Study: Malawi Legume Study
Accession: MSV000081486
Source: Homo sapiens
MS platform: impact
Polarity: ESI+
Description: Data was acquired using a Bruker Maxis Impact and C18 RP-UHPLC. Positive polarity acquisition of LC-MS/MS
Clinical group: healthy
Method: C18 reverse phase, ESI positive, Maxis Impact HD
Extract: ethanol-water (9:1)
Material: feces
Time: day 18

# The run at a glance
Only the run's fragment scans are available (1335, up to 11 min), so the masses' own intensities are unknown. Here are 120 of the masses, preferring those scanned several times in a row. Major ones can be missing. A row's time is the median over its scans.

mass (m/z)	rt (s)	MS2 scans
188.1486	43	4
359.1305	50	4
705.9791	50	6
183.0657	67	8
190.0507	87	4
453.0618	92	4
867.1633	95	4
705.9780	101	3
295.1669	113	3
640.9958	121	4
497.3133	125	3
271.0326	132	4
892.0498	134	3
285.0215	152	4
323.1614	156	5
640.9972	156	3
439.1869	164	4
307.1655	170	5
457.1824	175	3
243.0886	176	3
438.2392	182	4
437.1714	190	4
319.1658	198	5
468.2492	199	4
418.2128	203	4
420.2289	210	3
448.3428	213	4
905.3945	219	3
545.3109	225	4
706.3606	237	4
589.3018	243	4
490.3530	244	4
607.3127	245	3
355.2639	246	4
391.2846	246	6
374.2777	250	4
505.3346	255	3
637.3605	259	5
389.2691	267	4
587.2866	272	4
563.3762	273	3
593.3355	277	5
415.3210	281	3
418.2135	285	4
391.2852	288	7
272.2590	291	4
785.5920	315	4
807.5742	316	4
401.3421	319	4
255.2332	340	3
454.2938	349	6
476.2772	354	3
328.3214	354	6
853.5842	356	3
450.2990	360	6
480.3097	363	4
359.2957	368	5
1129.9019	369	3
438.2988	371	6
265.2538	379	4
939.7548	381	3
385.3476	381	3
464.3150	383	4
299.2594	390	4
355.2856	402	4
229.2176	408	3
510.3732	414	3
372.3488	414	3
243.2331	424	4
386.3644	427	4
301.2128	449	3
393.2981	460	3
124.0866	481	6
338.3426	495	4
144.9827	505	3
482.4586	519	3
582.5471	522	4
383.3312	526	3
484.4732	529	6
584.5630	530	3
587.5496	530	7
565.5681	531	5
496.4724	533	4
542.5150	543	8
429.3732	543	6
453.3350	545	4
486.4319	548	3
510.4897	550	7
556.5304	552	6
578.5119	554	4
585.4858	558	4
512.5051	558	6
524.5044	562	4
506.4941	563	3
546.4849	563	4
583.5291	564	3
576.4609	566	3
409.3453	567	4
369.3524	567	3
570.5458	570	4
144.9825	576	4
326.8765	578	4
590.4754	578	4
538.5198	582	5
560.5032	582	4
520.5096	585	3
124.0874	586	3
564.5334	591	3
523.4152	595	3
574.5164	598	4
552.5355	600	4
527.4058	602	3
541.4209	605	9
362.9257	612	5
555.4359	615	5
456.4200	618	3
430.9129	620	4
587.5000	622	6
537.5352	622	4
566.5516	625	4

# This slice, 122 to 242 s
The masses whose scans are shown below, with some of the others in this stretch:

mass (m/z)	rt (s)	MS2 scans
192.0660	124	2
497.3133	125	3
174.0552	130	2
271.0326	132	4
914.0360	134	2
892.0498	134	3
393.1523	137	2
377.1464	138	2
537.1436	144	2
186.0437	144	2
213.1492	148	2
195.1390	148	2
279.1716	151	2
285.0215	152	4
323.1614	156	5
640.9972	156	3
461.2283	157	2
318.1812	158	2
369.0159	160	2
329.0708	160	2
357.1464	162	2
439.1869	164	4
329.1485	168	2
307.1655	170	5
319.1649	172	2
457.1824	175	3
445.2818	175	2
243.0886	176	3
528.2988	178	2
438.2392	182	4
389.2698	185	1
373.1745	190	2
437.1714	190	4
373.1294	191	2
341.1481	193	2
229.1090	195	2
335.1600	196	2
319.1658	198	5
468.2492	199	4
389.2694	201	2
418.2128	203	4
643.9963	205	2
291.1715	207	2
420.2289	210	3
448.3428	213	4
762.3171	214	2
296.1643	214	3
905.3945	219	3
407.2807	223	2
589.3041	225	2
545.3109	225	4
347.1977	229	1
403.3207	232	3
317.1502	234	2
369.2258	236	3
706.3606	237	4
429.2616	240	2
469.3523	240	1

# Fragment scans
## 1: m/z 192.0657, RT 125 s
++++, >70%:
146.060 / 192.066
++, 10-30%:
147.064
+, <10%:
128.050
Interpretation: Ion C10H10NO3+, likely [M+H]+ of C10H9NO3; structure open. (p = 0.98).
Structure candidates for C10H9NO3 [M+H]+, most likely first: (2-oxo-2,3-dihydro-1H-indol-3-yl)acetic acid, O=C(O)CC1C(O)=Nc2ccccc21 0.22 | 3-oxo-2,4-dihydro-1H-quinoline-2-carboxylic acid, O=C(O)C1Nc2ccccc2CC1=O 0.06 | 2-oxo-1,2,3,4-tetrahydroquinoline-4-carboxylic acid, O=C(O)C1CC(O)=Nc2ccccc21 0.03 | 5-hydroxyindole-3-acetic acid, O=C(O)Cc1c[nH]c2ccc(O)cc12 0.03 | none of these 0.66

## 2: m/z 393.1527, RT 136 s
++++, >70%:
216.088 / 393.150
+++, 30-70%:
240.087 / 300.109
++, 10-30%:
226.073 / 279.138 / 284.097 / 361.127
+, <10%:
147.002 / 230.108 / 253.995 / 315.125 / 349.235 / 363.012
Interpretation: Mass differences fit CH4O to 361.127. Ion C16H21N6O6+, likely [M+H]+ of C16H20N6O6; structure open. A better scan would help confirm this. (p = 0.71).
Structure candidates for C16H20N6O6 [M+H]+, most likely first: COC(=O)NC(C(=O)OC)C(O)Cc1c(C)nc2n(C)c3nc[nH]c3c(=O)n12 0.25 | none of these 0.75

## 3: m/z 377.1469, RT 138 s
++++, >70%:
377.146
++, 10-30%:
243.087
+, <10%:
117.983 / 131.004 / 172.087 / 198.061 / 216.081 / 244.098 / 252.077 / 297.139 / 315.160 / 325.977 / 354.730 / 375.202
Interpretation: Tentatively Riboflavin, Cc1cc2nc3c(=O)[nH]c(=O)nc-3n(CC(O)C(O)C(O)CO)c2cc1C (C17H20N4O6, [M+H]+). (p = 0.56). Class: Pteridines and derivatives.
Structure candidates for C17H20N4O6 [M+H]+, most likely first: Riboflavin, Cc1cc2nc3c(=O)[nH]c(=O)nc-3n(CC(O)C(O)C(O)CO)c2cc1C 0.56 | Cc1ccc2c(nc3c(=O)[nH]c(=O)nc-3n2CC(O)C(O)C(O)CO)c1C 0.13 | none of these 0.31

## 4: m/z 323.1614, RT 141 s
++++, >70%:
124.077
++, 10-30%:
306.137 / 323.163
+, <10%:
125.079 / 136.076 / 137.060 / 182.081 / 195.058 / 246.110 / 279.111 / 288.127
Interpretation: Mass differences fit NH3 to 306.137. Tentative composition C16H23N2O5+. (p = 0.81)

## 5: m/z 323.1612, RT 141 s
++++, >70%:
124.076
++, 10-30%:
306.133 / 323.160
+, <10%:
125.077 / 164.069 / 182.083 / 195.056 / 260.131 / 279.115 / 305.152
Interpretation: Mass differences fit NH3 to 306.133. Tentative composition C16H23N2O5+. (p = 0.81)

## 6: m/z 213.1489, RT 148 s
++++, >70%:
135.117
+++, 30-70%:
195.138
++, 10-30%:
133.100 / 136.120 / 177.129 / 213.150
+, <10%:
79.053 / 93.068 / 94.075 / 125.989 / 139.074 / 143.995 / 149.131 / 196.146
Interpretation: Ion C12H21O3+, likely [M+H]+ of C12H20O3; structure open. (p = 0.94).
Structure candidates for C12H20O3 [M+H]+, most likely first: cucurbic acid, CCC=CCC1C(O)CCC1CC(=O)O 0.49 | CCC=CCC1CCC(O)C1CC(=O)O 0.04 | CCCCCC12OC(=O)CC1CCC2O 0.03 | none of these 0.44

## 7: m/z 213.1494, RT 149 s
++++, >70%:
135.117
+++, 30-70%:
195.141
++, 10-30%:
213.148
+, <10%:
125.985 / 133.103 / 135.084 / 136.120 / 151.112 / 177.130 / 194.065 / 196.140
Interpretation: Ion C12H21O3+, likely [M+H]+ of C12H20O3; structure open. A better scan would help confirm this. (p = 0.91).
Structure candidates for C12H20O3 [M+H]+, most likely first: cucurbic acid, CCC=CCC1C(O)CCC1CC(=O)O 0.44 | CCC=CCC1CCC(O)C1CC(=O)O 0.04 | CCCCCC12OC(=O)CC1CCC2O 0.03 | none of these 0.49

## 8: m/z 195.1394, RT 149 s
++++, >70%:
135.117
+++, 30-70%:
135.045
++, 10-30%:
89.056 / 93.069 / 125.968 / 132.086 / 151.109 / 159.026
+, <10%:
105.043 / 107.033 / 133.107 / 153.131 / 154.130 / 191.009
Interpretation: Comes out with scan 6, and together they fit one molecule, C12H20O3, as [M+H]+ there and [M+H-H2O]+ here. So this ion is probably C12H19O2+.
Structure candidates for C12H18O2 [M+H]+, most likely first: C=C(C)C1CC=C(C)C(OC(C)=O)C1 0.25 | none of these 0.75

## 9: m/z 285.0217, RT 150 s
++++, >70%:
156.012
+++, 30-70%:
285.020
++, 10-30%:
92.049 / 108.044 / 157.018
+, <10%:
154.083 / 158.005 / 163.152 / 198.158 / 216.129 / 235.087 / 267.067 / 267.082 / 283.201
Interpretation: Tentatively Sulfachloropyridazine, Nc1ccc(S(=O)(=O)Nc2ccc(Cl)nn2)cc1 (C10H9ClN4O2S, [M+H]+). (p = 0.56). Class: Benzene and substituted derivatives.
Structure candidates for C10H9ClN4O2S [M+H]+, most likely first: Sulfachloropyridazine, Nc1ccc(S(=O)(=O)Nc2ccc(Cl)nn2)cc1 0.56 | Sulfaclozine, Nc1ccc(S(=O)(=O)Nc2cncc(Cl)n2)cc1 0.28 | sulfachlorpyrazine, Nc1ccc(S(=O)(=O)Nc2cnc(Cl)cn2)cc1 0.03 | none of these 0.13

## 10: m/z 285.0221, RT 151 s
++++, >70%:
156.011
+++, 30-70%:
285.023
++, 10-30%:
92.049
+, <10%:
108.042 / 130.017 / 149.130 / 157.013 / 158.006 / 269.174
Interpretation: [M+H]+ of C10H9ClN4O2S, probably Sulfachloropyridazine, Nc1ccc(S(=O)(=O)Nc2ccc(Cl)nn2)cc1. (p = 0.86). Class: Benzene and substituted derivatives.
Structure candidates for C10H9ClN4O2S [M+H]+, most likely first: Sulfachloropyridazine, Nc1ccc(S(=O)(=O)Nc2ccc(Cl)nn2)cc1 0.86 | Sulfaclozine, Nc1ccc(S(=O)(=O)Nc2cncc(Cl)n2)cc1 0.04 | none of these 0.10

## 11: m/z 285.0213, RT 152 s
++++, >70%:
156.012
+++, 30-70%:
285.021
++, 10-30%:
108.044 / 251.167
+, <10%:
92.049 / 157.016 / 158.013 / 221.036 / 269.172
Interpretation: Tentatively Sulfaclozine, Nc1ccc(S(=O)(=O)Nc2cncc(Cl)n2)cc1 (C10H9ClN4O2S, [M+H]+). (p = 0.56). Class: Benzene and substituted derivatives.
Structure candidates for C10H9ClN4O2S [M+H]+, most likely first: Sulfaclozine, Nc1ccc(S(=O)(=O)Nc2cncc(Cl)n2)cc1 0.56 | Sulfachloropyridazine, Nc1ccc(S(=O)(=O)Nc2ccc(Cl)nn2)cc1 0.36 | sulfachlorpyrazine, Nc1ccc(S(=O)(=O)Nc2cnc(Cl)cn2)cc1 0.05 | none of these 0.03

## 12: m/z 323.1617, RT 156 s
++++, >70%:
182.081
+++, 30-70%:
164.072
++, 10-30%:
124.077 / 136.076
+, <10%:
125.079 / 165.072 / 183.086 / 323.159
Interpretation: Tentative composition C16H23N2O5+. (p = 0.51)

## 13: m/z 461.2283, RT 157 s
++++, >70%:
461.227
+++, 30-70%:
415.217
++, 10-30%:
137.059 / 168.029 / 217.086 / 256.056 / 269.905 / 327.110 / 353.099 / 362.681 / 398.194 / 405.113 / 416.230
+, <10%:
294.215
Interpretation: Tentative composition C24H33N2O7+. This ion alone may not settle the call.

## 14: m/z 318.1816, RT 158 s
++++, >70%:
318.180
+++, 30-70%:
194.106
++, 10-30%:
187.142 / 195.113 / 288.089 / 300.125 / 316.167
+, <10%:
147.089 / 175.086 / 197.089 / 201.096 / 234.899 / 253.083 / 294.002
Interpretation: Composition C17H24N3O3+; not identified further. A better scan would help confirm this.

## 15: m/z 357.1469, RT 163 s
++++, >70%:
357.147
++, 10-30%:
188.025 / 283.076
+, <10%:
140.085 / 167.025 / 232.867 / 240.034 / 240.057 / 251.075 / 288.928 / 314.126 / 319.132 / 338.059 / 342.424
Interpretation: Tentative composition C19H21N2O5+. A better scan would help confirm this.

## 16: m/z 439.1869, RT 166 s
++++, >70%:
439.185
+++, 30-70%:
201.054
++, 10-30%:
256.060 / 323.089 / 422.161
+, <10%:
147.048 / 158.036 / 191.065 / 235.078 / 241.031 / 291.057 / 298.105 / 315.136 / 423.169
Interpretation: Mass differences fit NH3 to 422.161. Composition C24H27N2O6+; not identified further. A better scan would help confirm this. (p = 0.93)

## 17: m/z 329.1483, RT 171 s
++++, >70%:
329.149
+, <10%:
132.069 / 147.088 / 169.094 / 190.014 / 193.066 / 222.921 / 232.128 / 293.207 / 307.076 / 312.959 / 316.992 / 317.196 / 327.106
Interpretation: Tentative composition C18H21N2O4+. A better scan would help confirm this.

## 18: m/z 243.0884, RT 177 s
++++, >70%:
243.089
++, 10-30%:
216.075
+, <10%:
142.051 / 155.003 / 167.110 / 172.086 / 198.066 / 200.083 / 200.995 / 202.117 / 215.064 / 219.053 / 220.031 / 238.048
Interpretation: Mass differences fit HNCO to 200.083, CH3NO to 198.066. Tentatively lumichrome, Cc1cc2nc3[nH]c(=O)[nH]c(=O)c3nc2cc1C (C12H10N4O2, [M+H]+).

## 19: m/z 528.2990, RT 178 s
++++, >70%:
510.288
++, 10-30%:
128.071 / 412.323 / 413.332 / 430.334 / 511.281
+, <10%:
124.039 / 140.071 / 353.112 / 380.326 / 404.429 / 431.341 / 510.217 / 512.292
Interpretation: Mass differences fit H2O to 510.288. Tentative composition C27H46NO7S+. A better scan would help confirm this. (p = 0.76)

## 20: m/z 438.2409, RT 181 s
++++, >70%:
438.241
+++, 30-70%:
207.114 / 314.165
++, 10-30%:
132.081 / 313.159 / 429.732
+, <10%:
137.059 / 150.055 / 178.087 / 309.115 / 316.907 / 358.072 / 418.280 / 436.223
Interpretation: Tentatively Dicoumaroyl Spermidine, O=C(C=Cc1ccc(O)cc1)NCCCCNCCCNC(=O)C=Cc1ccc(O)cc1 (C25H31N3O4, [M+H]+). A better scan would help confirm this. (p = 0.64).
Structure candidates for C25H31N3O4 [M+H]+, most likely first: Dicoumaroyl Spermidine, O=C(C=Cc1ccc(O)cc1)NCCCCNCCCNC(=O)C=Cc1ccc(O)cc1 0.64 | none of these 0.36

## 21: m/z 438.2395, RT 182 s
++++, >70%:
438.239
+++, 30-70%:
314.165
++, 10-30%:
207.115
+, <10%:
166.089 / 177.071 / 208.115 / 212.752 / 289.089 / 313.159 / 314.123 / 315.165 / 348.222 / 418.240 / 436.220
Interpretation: Tentatively Dicoumaroyl Spermidine, O=C(C=Cc1ccc(O)cc1)NCCCCNCCCNC(=O)C=Cc1ccc(O)cc1 (C25H31N3O4, [M+H]+). A better scan would help confirm this. (p = 0.60).
Structure candidates for C25H31N3O4 [M+H]+, most likely first: Dicoumaroyl Spermidine, O=C(C=Cc1ccc(O)cc1)NCCCCNCCCNC(=O)C=Cc1ccc(O)cc1 0.60 | none of these 0.40

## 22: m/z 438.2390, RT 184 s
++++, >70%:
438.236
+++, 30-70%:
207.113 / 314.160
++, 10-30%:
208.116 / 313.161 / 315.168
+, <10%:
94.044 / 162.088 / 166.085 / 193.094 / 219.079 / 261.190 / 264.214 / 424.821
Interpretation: Tentatively Dicoumaroyl Spermidine, O=C(C=Cc1ccc(O)cc1)NCCCCNCCCNC(=O)C=Cc1ccc(O)cc1 (C25H31N3O4, [M+H]+). A better scan would help confirm this. (p = 0.55).
Structure candidates for C25H31N3O4 [M+H]+, most likely first: Dicoumaroyl Spermidine, O=C(C=Cc1ccc(O)cc1)NCCCCNCCCNC(=O)C=Cc1ccc(O)cc1 0.55 | none of these 0.45

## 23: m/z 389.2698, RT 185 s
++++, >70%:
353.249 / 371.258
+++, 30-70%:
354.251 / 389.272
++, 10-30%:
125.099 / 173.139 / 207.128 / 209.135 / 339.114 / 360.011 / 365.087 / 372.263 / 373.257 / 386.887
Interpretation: Mass differences fit H2O to 371.258, 2 H2O to 353.249. Tentative composition C24H37O4+. (p = 0.84)

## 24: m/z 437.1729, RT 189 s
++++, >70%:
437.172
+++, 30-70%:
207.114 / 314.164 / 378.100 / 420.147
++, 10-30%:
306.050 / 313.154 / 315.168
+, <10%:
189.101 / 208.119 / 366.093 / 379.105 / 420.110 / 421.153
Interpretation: Mass differences fit NH3 to 420.147, C3H9N to 378.100. Tentative composition C24H25N2O6+. A better scan would help confirm this. (p = 0.66)

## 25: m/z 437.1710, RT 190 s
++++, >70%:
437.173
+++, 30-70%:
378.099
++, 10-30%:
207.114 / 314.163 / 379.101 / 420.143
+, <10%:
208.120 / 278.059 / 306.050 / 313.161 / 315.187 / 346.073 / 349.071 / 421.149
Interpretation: Mass differences fit NH3 to 420.143, C3H9N to 378.099. Tentative composition C24H25N2O6+. A better scan would help confirm this. (p = 0.72)

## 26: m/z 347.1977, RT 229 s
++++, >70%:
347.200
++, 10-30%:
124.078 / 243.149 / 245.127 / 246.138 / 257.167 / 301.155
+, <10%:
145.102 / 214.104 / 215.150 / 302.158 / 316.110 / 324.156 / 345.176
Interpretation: Mass differences fit C2H6O to 301.155. Ranked ion formulas (unconfirmed): C19H27N2O4+, score 0.11. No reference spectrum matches.

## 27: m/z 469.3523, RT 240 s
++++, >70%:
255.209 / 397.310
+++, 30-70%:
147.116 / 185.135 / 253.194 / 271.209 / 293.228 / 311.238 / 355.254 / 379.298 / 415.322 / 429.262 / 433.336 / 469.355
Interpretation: Composition C27H49O6+; not identified further. (p = 0.91). Class: Steroids and steroid derivatives.
Structure candidates for C27H48O6 [M+H]+, most likely first: Scymnol, CC(CCC(O)C(CO)CO)C1CCC2C3C(O)CC4CC(O)CCC4(C)C3CC(O)C12C 0.14 | 5beta-Dermophol, CC(CCCC(O)(CO)CO)C1CCC2C3C(O)CC4CC(O)CCC4(C)C3CC(O)C12C 0.11 | CC(CCC(O)C(C)(O)CO)C1CCC2C3C(O)CC4CC(O)CCC4(C)C3CC(O)C12C 0.09 | CC(O)(CO)CCCC(CO)C1CCC2C3C(O)CC4CC(O)CCC4(C)C3CC(O)C12C (in silico) 0.03 | none of these 0.63

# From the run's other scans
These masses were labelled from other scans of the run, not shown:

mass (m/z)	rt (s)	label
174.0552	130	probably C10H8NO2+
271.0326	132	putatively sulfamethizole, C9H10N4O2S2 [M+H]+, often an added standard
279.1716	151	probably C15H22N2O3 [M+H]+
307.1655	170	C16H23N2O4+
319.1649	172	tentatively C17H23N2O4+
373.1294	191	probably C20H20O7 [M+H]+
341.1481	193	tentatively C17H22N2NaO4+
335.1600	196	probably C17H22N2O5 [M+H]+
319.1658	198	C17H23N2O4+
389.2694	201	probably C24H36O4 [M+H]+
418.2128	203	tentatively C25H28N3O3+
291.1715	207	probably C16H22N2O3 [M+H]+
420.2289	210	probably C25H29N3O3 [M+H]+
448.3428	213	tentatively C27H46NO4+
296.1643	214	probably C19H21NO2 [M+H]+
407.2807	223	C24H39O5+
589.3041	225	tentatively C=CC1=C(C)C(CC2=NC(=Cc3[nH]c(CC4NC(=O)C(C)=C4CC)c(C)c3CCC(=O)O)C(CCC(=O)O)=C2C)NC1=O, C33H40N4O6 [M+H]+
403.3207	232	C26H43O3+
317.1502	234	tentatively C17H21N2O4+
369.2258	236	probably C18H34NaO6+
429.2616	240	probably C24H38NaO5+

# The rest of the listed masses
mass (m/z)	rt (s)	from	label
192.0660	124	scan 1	probably C10H9NO3 [M+H]+
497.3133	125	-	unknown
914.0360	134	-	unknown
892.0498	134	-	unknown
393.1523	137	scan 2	probably C16H20N6O6 [M+H]+
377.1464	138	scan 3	tentatively Riboflavin, C17H20N4O6 [M+H]+
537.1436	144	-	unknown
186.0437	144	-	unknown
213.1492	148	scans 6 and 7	probably C12H20O3 [M+H]+
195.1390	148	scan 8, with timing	probably [M+H-H2O]+ of the molecule that gives 213.1492 (C12H20O3)
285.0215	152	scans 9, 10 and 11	likely Sulfachloropyridazine, C10H9ClN4O2S [M+H]+, often an added standard
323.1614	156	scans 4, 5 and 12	tentatively C16H23N2O5+
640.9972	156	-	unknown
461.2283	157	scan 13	tentatively C24H33N2O7+
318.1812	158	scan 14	probably C17H24N3O3+
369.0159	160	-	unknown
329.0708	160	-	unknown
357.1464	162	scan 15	tentatively C19H21N2O5+
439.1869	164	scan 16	probably C24H27N2O6+
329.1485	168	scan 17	tentatively C18H21N2O4+
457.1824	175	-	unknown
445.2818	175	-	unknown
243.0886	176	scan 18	tentatively lumichrome, C12H10N4O2 [M+H]+
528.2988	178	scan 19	tentatively C27H46NO7S+
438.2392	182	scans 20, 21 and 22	tentatively Dicoumaroyl Spermidine, C25H31N3O4 [M+H]+
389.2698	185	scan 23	tentatively C24H37O4+
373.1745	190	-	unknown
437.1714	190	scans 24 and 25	tentatively C24H25N2O6+
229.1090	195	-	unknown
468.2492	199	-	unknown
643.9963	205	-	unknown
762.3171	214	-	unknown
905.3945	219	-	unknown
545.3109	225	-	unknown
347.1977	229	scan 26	unknown
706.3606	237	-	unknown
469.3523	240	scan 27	C27H49O6+

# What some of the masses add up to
- At 148 s, 2 masses probably come from one molecule, C12H20O3: 213.1492 [M+H]+ and 195.1390 [M+H-H2O]+.